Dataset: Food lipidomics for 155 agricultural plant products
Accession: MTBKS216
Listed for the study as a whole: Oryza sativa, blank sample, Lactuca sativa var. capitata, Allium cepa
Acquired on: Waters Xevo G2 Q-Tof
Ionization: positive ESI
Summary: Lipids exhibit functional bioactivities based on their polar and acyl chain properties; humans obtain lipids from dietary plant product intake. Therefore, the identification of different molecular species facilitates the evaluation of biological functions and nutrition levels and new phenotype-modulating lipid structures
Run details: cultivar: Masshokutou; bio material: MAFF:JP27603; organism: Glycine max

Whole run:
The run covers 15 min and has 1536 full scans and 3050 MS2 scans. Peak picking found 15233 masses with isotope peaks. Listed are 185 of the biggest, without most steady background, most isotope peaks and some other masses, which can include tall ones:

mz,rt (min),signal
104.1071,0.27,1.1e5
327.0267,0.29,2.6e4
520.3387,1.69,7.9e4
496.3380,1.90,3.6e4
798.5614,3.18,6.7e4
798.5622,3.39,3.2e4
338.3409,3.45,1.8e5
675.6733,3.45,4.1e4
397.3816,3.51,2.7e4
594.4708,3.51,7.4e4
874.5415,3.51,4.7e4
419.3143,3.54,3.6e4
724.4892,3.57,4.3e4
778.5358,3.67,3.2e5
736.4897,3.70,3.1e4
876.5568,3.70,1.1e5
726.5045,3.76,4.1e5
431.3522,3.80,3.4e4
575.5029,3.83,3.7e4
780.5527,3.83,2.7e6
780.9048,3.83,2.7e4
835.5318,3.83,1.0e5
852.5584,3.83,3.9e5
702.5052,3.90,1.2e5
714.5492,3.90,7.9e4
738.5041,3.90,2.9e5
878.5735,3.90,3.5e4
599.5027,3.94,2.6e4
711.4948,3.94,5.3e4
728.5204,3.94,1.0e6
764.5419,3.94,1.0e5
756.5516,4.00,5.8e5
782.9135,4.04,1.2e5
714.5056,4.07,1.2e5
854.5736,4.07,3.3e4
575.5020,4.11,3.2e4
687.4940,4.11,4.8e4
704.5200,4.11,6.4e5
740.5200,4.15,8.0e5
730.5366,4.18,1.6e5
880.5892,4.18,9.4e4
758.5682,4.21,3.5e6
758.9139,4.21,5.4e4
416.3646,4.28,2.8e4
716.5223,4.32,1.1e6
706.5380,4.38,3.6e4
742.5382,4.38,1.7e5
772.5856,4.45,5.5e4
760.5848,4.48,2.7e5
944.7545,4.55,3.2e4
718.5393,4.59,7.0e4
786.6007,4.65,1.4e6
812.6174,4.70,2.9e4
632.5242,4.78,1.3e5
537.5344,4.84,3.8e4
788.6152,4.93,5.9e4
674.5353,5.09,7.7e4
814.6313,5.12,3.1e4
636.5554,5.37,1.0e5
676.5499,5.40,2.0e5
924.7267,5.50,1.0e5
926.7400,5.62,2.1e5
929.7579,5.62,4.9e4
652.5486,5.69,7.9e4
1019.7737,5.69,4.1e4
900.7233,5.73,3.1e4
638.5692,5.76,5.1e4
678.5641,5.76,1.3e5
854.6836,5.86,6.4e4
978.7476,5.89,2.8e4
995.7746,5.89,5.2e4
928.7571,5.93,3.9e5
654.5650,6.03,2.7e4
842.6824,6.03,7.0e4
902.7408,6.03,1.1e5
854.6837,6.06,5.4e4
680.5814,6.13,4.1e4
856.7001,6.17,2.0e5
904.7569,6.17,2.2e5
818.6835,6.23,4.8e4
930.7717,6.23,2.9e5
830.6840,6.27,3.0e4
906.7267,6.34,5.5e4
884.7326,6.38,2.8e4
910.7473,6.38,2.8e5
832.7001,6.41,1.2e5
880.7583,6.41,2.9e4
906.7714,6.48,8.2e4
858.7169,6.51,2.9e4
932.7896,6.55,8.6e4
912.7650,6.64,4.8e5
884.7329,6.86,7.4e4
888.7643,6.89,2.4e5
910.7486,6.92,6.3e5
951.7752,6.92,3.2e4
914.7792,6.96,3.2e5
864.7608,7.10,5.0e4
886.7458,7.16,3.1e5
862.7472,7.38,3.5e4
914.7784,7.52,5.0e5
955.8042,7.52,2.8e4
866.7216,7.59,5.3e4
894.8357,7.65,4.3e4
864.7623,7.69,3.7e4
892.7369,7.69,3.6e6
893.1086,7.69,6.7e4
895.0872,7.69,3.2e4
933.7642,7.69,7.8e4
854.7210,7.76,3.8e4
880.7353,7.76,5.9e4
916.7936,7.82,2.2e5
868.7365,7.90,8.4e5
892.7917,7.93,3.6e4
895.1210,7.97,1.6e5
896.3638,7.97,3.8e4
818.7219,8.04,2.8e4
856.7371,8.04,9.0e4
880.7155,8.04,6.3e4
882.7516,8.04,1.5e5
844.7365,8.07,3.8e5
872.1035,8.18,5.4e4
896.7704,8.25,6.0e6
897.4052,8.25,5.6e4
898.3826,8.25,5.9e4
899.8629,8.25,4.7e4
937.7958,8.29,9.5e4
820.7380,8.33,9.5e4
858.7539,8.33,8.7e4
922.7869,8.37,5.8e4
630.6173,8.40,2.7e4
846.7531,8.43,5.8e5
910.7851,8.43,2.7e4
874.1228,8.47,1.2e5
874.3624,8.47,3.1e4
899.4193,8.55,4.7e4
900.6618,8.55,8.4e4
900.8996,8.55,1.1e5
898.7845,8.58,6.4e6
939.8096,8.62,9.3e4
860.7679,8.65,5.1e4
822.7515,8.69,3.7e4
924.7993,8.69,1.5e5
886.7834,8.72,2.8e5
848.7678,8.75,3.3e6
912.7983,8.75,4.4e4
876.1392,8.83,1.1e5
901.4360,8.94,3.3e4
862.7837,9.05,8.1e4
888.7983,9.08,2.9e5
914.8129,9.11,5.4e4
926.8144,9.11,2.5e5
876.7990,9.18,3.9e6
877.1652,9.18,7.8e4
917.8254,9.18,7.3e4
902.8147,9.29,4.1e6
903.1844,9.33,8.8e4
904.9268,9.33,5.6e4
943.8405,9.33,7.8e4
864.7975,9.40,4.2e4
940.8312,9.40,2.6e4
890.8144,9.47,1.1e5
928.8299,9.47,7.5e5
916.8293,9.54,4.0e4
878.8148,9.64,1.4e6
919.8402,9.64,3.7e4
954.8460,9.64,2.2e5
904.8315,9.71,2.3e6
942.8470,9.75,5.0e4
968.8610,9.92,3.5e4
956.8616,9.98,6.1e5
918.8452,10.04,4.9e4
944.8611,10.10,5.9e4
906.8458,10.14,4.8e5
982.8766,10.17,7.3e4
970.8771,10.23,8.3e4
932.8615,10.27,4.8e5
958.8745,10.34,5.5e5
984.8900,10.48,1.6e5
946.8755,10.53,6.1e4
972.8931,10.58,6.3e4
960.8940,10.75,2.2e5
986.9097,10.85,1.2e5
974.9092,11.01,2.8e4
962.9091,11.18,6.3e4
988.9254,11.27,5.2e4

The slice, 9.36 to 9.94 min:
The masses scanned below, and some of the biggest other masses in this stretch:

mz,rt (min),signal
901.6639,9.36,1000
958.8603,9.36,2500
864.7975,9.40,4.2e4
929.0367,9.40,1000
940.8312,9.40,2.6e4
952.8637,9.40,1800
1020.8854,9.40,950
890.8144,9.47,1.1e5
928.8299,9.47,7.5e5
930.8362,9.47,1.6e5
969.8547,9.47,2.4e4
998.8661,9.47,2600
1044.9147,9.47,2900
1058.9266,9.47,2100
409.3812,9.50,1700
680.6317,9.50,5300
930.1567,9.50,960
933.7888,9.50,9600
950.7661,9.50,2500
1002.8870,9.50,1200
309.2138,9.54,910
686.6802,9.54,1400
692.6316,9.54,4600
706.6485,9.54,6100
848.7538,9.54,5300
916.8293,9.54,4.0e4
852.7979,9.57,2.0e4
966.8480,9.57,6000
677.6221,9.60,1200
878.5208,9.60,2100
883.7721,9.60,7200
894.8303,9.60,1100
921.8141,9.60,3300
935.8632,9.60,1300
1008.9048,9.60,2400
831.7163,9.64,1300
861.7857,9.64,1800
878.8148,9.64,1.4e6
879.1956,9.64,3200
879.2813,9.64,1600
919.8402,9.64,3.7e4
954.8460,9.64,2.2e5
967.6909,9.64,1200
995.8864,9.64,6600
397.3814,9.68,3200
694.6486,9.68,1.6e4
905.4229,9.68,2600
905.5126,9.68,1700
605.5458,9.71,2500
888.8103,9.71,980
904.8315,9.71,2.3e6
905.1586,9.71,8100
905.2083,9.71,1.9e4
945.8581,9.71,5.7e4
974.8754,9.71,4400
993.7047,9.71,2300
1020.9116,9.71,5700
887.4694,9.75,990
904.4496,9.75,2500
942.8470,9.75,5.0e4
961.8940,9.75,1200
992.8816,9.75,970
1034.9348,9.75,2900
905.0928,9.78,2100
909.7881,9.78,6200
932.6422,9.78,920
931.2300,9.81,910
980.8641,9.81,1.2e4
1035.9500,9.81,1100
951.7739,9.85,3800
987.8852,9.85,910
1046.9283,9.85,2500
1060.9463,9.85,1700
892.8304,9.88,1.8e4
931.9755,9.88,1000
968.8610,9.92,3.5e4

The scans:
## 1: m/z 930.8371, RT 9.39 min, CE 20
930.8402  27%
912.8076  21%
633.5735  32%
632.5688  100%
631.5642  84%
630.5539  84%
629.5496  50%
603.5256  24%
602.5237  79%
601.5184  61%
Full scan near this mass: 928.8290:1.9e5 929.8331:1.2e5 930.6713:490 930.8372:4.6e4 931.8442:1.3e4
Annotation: Composition C59H110NO6+; not identified further. The selected precursor is its M+2 isotope peak. Estimated probability 0.97.

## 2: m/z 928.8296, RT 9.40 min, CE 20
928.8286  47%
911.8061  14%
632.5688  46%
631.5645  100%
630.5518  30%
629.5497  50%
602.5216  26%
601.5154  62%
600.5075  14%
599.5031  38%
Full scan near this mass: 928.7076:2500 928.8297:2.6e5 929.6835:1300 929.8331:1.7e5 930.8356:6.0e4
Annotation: [M+NH4]+ of TG 56:4, C59H106O6 (rule-based lipid annotation).
Peaks:
- 599.5031: C39H67O4+
- 629.5497: C41H73O4+
- 631.5645: C41H75O4+
- 911.8061: C59H107O6+ (loss of NH3)
- 928.8286: precursor

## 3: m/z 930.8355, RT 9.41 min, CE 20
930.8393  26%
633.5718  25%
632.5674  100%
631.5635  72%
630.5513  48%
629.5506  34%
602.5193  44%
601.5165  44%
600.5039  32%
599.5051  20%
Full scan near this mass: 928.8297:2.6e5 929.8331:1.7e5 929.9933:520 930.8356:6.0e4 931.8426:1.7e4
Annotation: Composition C59H110NO6+; not identified further. The selected precursor is its M+2 isotope peak.

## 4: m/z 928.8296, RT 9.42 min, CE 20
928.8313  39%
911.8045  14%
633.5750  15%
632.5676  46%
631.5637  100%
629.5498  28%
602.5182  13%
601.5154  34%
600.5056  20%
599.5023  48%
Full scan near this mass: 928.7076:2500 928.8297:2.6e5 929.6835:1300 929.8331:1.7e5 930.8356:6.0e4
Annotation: Lipid: TG 56:4 (C59H106O6, [M+NH4]+).
Peaks:
- 599.5023: C39H67O4+
- 629.5498: C41H73O4+
- 631.5637: C41H75O4+
- 911.8045: C59H107O6+ (loss of NH3)
- 928.8313: precursor

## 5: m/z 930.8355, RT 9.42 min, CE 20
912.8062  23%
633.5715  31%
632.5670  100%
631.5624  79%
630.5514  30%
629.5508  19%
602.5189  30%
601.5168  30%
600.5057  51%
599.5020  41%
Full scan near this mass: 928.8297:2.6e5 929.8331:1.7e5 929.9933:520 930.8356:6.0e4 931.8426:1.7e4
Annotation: Composition C59H110NO6+; not identified further. The selected precursor is its M+2 isotope peak.

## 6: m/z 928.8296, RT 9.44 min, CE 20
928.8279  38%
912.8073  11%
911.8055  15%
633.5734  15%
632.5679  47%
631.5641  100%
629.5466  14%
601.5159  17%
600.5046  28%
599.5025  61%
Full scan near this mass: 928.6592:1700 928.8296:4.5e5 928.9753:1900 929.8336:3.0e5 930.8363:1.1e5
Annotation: Level 3: TG 56:4 | C59H106O6 | [M+NH4]+.
Peaks:
- 599.5025: C39H67O4+
- 601.5159: C39H69O4+
- 631.5641: C41H75O4+
- 911.8055: C59H107O6+ (loss of NH3)
- 928.8279: precursor

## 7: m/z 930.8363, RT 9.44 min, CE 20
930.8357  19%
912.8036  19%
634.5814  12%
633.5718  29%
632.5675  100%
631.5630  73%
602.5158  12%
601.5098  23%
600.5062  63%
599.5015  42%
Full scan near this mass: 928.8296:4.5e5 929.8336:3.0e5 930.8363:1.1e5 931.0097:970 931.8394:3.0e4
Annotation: Composition C59H110NO6+; not identified further. The selected precursor is its M+2 isotope peak.

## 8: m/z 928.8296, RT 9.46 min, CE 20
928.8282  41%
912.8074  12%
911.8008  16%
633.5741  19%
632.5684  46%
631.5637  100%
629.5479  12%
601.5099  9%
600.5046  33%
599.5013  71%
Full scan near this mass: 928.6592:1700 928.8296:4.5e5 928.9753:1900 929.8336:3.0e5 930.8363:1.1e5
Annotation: Lipid: TG 56:4 (C59H106O6, [M+NH4]+).
Peaks:
- 599.5013: C39H67O4+
- 629.5479: C41H73O4+
- 631.5637: C41H75O4+
- 928.8282: precursor

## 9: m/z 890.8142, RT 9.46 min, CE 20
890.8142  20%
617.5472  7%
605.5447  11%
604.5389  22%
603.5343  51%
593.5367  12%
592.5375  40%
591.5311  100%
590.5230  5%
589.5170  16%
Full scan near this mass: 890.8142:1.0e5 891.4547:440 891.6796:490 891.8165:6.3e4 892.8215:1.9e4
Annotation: triacylglycerol; TG 53:2; C56H104O6; [M+NH4]+.
Peaks:
- 589.5170: C38H69O4+
- 603.5343: C39H71O4+
- 617.5472: C40H73O4+
- 890.8142: precursor

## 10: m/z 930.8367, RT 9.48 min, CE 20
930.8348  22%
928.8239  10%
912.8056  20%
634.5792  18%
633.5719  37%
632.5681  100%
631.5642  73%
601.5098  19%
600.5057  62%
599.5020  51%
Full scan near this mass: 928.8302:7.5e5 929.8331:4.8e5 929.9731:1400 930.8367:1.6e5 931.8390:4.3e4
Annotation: Composition C59H110NO6+; not identified further. Estimated probability 0.98. Class: Glycerolipids. The selected precursor is its M+2 isotope peak.

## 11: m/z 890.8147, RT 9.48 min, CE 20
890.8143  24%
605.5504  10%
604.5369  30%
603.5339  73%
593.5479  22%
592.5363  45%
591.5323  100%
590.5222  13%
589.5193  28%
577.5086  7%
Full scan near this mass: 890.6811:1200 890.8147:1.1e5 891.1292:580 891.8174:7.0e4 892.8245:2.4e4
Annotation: [M+NH4]+ of TG 53:2, C56H104O6 (rule-based lipid annotation).
Peaks:
- 589.5193: C38H69O4+
- 591.5323: C38H71O4+
- 593.5479: C38H73O4+
- 603.5339: C39H71O4+
- 605.5504: C39H73O4+
- 890.8143: precursor

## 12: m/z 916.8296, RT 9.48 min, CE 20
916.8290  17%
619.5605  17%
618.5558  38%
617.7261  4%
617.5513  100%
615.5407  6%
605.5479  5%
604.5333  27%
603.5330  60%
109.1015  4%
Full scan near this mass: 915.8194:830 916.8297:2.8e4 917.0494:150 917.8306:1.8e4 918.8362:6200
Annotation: Composition C58H110NO6+; not identified further. Estimated probability 0.99.
Peaks:
- 109.1015: C8H13+
- 603.5330: C39H71O4+
- 604.5333: C38H70NO4+
- 605.5479: C39H73O4+
- 617.5513: C40H73O4+
- 916.8290: precursor

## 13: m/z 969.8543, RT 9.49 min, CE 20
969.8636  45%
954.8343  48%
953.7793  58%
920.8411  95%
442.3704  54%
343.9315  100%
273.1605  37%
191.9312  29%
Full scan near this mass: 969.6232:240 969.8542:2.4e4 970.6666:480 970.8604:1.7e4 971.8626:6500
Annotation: Composition C61H113N2O6+; not identified further. Another ion of the same compound would help confirm this.

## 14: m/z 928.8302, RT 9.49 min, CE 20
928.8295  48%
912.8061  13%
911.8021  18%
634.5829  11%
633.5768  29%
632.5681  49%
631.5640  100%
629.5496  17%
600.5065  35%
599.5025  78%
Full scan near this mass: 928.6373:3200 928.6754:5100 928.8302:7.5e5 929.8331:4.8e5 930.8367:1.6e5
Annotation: [M+NH4]+ of TG 56:4, C59H106O6 (rule-based lipid annotation).
Peaks:
- 599.5025: C39H67O4+
- 629.5496: C41H73O4+
- 631.5640: C41H75O4+
- 911.8021: C59H107O6+ (loss of NH3)
- 912.8061: C58H106NO6+ (loss of CH4)
- 928.8295: precursor

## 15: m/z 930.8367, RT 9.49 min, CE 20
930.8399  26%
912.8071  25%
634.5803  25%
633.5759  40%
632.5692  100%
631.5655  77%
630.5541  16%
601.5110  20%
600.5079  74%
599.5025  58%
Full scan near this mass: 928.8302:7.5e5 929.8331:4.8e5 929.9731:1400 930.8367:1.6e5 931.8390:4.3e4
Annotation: Composition C59H110NO6+; not identified further. The selected precursor is its M+2 isotope peak. Estimated probability 0.95.

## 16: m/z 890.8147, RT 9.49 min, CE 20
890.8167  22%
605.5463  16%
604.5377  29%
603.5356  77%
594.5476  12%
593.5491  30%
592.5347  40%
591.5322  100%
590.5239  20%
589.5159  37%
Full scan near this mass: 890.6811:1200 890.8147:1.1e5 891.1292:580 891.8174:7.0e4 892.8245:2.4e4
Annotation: [M+NH4]+ of TG 53:2, C56H104O6 (rule-based lipid annotation).
Peaks:
- 589.5159: C38H69O4+
- 590.5239: C38H70O4+•
- 591.5322: C38H71O4+
- 593.5491: C38H73O4+
- 594.5476: C37H72NO4+
- 603.5356: C39H71O4+
- 890.8167: precursor

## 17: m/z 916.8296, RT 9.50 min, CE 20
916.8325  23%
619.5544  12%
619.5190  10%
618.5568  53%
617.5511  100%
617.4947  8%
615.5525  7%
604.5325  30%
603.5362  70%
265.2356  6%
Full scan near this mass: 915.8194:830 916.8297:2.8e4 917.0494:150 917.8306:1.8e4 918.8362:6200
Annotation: Composition C58H110NO6+; not identified further. Estimated probability 0.99.
Peaks:
- 603.5362: C39H71O4+
- 604.5325: C38H70NO4+
- 615.5525: C37H75O6+
- 617.5511: C40H73O4+
- 618.5568: C40H74O4+•
- 619.5190: C38H69NO5+•
- 619.5544: C39H73NO4+•
- 916.8325: precursor

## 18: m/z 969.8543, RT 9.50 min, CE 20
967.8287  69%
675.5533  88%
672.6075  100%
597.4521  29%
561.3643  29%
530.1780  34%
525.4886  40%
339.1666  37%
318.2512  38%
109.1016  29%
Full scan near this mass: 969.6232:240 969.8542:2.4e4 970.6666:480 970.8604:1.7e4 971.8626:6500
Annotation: Composition C61H113N2O6+; not identified further. Another ion of the same compound would help confirm this. Estimated probability 0.94.
Peaks:
- 109.1016: C8H13+
- 339.1666: C17H25NO6+•
- 672.6075: C44H80O4+•
- 675.5533: C42H75O6+

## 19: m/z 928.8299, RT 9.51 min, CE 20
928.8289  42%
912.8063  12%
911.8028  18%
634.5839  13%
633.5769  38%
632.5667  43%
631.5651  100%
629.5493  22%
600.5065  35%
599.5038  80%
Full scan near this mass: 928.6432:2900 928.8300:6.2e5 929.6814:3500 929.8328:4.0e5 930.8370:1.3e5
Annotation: [M+NH4]+ of TG 56:4, C59H106O6 (rule-based lipid annotation).
Peaks:
- 599.5038: C39H67O4+
- 629.5493: C41H73O4+
- 631.5651: C41H75O4+
- 911.8028: C59H107O6+ (loss of NH3)
- 912.8063: C58H106NO6+ (loss of CH4)
- 928.8289: precursor

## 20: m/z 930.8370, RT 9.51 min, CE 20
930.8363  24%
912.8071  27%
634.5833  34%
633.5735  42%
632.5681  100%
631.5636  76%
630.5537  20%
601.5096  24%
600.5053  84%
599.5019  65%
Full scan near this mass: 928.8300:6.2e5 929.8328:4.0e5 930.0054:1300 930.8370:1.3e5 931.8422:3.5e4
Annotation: Composition C59H110NO6+; not identified further. The selected precursor is its M+2 isotope peak.

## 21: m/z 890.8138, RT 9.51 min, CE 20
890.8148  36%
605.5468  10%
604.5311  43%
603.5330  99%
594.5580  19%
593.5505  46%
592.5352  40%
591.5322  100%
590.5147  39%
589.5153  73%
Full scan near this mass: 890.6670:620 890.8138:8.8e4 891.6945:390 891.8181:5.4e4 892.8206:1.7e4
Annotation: Composition C56H108NO6+; not identified further. Estimated probability 0.99.
Peaks:
- 590.5147: C37H68NO4+
- 591.5322: C38H71O4+
- 593.5505: C38H73O4+
- 603.5330: C39H71O4+
- 604.5311: C38H70NO4+
- 605.5468: C39H73O4+
- 890.8148: precursor

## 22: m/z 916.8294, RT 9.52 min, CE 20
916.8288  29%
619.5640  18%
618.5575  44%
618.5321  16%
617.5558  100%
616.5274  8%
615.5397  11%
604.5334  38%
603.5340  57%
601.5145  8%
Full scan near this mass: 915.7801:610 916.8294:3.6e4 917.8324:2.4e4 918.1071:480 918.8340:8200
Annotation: Composition C58H110NO6+; not identified further. Estimated probability 0.99. Class: Glycerolipids.
Peaks:
- 603.5340: C39H71O4+
- 604.5334: C38H70NO4+
- 616.5274: C39H70NO4+
- 619.5640: C40H75O4+
- 916.8288: precursor

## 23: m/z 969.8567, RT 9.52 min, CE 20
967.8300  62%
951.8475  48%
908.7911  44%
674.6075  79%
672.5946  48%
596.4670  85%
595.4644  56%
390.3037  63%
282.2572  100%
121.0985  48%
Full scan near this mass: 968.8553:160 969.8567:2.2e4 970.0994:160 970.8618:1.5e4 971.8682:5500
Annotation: Composition C61H113N2O6+; not identified further. Another ion of the same compound would help confirm this.

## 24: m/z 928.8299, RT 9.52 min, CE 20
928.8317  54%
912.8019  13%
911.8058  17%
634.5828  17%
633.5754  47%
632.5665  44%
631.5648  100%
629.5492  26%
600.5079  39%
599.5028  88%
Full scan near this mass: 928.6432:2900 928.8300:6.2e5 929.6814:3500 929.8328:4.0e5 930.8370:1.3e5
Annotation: Lipid: TG 56:4 (C59H106O6, [M+NH4]+).
Peaks:
- 599.5028: C39H67O4+
- 629.5492: C41H73O4+
- 631.5648: C41H75O4+
- 911.8058: C59H107O6+ (loss of NH3)
- 912.8019: C58H106NO6+ (loss of CH4)
- 928.8317: precursor

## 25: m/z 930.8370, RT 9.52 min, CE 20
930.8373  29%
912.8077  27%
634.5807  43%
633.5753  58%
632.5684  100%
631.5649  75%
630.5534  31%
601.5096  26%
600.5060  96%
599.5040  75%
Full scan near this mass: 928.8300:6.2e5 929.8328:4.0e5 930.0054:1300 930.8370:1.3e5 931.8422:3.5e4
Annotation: Composition C59H110NO6+; not identified further. The selected precursor is its M+2 isotope peak.

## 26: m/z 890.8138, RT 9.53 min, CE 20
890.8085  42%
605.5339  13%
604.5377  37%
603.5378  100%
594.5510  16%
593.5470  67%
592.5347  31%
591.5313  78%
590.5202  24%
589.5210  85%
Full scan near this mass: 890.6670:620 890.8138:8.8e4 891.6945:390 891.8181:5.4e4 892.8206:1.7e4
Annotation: Lipid: TG 53:2 (C56H104O6, [M+NH4]+).
Peaks:
- 589.5210: C38H69O4+
- 591.5313: C38H71O4+
- 593.5470: C38H73O4+
- 603.5378: C39H71O4+
- 890.8085: precursor

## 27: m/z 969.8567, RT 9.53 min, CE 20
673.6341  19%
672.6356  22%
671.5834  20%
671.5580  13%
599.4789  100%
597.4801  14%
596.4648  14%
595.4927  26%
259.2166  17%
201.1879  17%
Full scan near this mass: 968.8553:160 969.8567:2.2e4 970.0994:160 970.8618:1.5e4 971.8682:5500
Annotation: Composition C61H113N2O6+; not identified further. Another ion of the same compound would help confirm this. Estimated probability 0.94.
Peaks:
- 259.2166: C17H27N2+
- 595.4927: C36H67O6+
- 599.4789: C37H63N2O4+
- 671.5580: C43H75O5+
- 671.5834: C43H77NO4+•
- 673.6341: C41H85O6+

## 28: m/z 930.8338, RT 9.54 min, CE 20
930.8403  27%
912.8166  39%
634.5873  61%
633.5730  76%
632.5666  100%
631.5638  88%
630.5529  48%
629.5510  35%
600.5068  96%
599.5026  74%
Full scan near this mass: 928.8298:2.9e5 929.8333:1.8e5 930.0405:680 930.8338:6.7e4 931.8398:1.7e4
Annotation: Composition C59H110NO6+; not identified further. The selected precursor is its M+2 isotope peak.

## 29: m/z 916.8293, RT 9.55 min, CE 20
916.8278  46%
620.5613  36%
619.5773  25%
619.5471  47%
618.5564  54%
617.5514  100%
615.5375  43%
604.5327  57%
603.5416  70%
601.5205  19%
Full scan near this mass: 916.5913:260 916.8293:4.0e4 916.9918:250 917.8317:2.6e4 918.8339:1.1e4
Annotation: Composition C58H110NO6+; not identified further. A better scan would help confirm this. Estimated probability 0.96.
Peaks:
- 601.5205: C39H69O4+
- 604.5327: C38H70NO4+
- 615.5375: C40H71O4+
- 617.5514: C40H73O4+
- 618.5564: C40H74O4+•
- 620.5613: C39H74NO4+
- 916.8278: precursor

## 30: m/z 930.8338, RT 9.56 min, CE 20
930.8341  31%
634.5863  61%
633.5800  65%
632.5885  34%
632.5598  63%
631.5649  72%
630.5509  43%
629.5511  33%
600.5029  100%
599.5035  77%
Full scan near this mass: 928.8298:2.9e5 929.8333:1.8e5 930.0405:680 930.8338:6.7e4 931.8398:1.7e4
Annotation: Composition C59H110NO6+; not identified further. The selected precursor is its M+2 isotope peak. Estimated probability 0.96.

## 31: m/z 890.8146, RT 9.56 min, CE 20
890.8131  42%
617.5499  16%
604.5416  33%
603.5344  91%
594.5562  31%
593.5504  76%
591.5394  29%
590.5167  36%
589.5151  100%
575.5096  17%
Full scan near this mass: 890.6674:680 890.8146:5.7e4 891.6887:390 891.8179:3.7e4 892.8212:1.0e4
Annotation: Composition C56H108NO6+; not identified further. Estimated probability 0.99.
Peaks:
- 593.5504: C38H73O4+
- 603.5344: C39H71O4+
- 604.5416: C39H72O4+•
- 617.5499: C40H73O4+
- 890.8131: precursor

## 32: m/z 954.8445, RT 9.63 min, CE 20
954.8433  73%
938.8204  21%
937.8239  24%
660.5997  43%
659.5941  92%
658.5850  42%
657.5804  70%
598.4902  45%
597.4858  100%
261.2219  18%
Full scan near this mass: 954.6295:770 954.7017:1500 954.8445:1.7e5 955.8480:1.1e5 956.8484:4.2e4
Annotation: Composition C61H112NO6+; not identified further. Estimated probability 1.00.
Peaks:
- 261.2219: C18H29O+
- 597.4858: C39H65O4+
- 657.5804: C43H77O4+
- 659.5941: C43H79O4+
- 937.8239: C61H109O6+ (loss of NH3)
- 938.8204: C60H108NO6+ (loss of CH4)
- 954.8433: precursor

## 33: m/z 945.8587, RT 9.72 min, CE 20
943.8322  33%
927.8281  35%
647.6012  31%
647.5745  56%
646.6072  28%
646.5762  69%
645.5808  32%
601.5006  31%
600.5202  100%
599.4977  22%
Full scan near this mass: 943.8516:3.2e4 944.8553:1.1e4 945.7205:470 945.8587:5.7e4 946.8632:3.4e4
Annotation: Composition C59H113N2O6+; not identified further. Another ion of the same compound would help confirm this. Estimated probability 0.98.
Peaks:
- 599.4977: C34H67N2O6+
- 600.5202: C35H70NO6+
- 646.5762: C41H76NO4+
- 647.5745: C40H75N2O4+
- 647.6012: C42H79O4+
- 927.8281: C59H109NO6+•

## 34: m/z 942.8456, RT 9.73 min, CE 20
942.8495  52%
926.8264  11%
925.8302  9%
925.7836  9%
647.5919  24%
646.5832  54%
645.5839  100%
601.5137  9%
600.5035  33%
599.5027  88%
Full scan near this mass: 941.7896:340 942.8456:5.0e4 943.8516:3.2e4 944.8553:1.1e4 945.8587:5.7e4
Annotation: Level 3: TG 57:4 | C60H108O6 | [M+NH4]+.
Peaks:
- 599.5027: C39H67O4+
- 645.5839: C42H77O4+
- 926.8264: C60H110O6+•
- 942.8495: precursor

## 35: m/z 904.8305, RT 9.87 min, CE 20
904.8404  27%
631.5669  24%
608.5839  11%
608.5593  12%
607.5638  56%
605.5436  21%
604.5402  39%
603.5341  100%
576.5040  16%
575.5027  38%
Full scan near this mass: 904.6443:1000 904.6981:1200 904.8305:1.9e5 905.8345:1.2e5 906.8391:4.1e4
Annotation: [M+NH4]+ of TG 54:2, C57H106O6 (rule-based lipid annotation).
Peaks:
- 575.5027: C37H67O4+
- 603.5341: C39H71O4+
- 607.5638: C39H75O4+
- 608.5593: C38H74NO4+
- 631.5669: C41H75O4+
- 904.8404: precursor

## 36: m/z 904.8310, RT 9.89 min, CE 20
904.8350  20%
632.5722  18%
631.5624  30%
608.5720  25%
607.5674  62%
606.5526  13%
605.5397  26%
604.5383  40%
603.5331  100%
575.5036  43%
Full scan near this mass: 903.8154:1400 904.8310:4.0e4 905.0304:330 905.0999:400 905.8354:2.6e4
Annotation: Composition C57H110NO6+; not identified further. Estimated probability 1.00.
Peaks:
- 575.5036: C37H67O4+
- 603.5331: C39H71O4+
- 607.5674: C39H75O4+
- 631.5624: C41H75O4+
- 632.5722: C41H76O4+•
- 904.8350: precursor

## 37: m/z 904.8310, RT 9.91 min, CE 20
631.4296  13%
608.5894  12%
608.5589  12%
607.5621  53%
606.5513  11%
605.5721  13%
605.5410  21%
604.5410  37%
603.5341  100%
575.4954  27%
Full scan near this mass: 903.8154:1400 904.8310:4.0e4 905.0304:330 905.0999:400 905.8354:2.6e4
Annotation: Composition C57H110NO6+; not identified further. Estimated probability 1.00.
Peaks:
- 603.5341: C39H71O4+
- 604.5410: C39H72O4+•
- 605.5410: C38H71NO4+•
- 608.5589: C38H74NO4+

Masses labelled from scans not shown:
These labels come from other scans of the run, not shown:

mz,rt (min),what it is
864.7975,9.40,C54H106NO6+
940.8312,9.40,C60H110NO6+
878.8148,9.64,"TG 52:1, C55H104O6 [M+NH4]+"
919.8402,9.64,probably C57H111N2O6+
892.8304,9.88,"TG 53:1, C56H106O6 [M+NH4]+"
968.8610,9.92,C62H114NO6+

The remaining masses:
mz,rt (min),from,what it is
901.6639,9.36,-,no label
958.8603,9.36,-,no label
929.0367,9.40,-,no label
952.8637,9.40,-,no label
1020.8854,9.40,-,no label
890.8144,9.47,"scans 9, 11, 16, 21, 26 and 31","TG 53:2, C56H104O6 [M+NH4]+"
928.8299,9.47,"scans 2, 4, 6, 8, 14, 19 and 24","TG 56:4, C59H106O6 [M+NH4]+"
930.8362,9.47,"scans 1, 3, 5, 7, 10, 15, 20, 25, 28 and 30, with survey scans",probably an isotope peak of 928.8299
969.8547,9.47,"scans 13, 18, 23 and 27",probably C61H113N2O6+
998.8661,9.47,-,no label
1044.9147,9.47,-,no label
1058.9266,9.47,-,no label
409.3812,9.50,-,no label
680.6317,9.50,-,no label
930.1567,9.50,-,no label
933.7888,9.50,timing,probably [M+Na]+ of the molecule that gives 928.8299 (TG 56:4)
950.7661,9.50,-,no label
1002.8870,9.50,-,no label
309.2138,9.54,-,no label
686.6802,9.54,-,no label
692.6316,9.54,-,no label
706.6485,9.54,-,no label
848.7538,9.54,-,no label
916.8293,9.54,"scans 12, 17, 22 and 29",C58H110NO6+
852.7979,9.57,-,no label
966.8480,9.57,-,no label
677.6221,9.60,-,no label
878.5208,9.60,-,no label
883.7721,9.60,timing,probably [M+Na]+ of the molecule that gives 878.8148 (TG 52:1)
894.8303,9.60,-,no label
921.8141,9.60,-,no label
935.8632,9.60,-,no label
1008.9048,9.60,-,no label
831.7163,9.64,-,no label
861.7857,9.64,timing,probably [M+H]+ of the molecule that gives 878.8148 (TG 52:1)
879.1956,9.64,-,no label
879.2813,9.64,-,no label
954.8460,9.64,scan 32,C61H112NO6+
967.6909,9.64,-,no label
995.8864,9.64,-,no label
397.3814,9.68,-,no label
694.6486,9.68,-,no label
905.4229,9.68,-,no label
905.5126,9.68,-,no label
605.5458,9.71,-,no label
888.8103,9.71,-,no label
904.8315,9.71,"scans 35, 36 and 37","TG 54:2, C57H106O6 [M+NH4]+"
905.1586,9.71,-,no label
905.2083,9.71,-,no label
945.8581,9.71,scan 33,probably C59H113N2O6+
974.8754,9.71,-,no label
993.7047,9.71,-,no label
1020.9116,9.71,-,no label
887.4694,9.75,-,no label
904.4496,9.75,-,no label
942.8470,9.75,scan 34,"TG 57:4, C60H108O6 [M+NH4]+"
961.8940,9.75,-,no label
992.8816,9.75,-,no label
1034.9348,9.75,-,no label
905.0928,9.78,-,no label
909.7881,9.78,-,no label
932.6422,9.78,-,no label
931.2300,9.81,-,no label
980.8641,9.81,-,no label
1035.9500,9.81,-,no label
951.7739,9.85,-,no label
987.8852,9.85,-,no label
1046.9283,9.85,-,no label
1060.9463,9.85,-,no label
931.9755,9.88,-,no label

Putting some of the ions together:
- At 9.47 min, 2 masses probably come from one molecule, TG 56:4 (C59H106O6): 928.8299 [M+NH4]+ and 933.7888 [M+Na]+.
- At 9.64 min, 3 masses probably come from one molecule, TG 52:1 (C55H104O6): 878.8148 [M+NH4]+, 861.7857 [M+H]+ and 883.7721 [M+Na]+.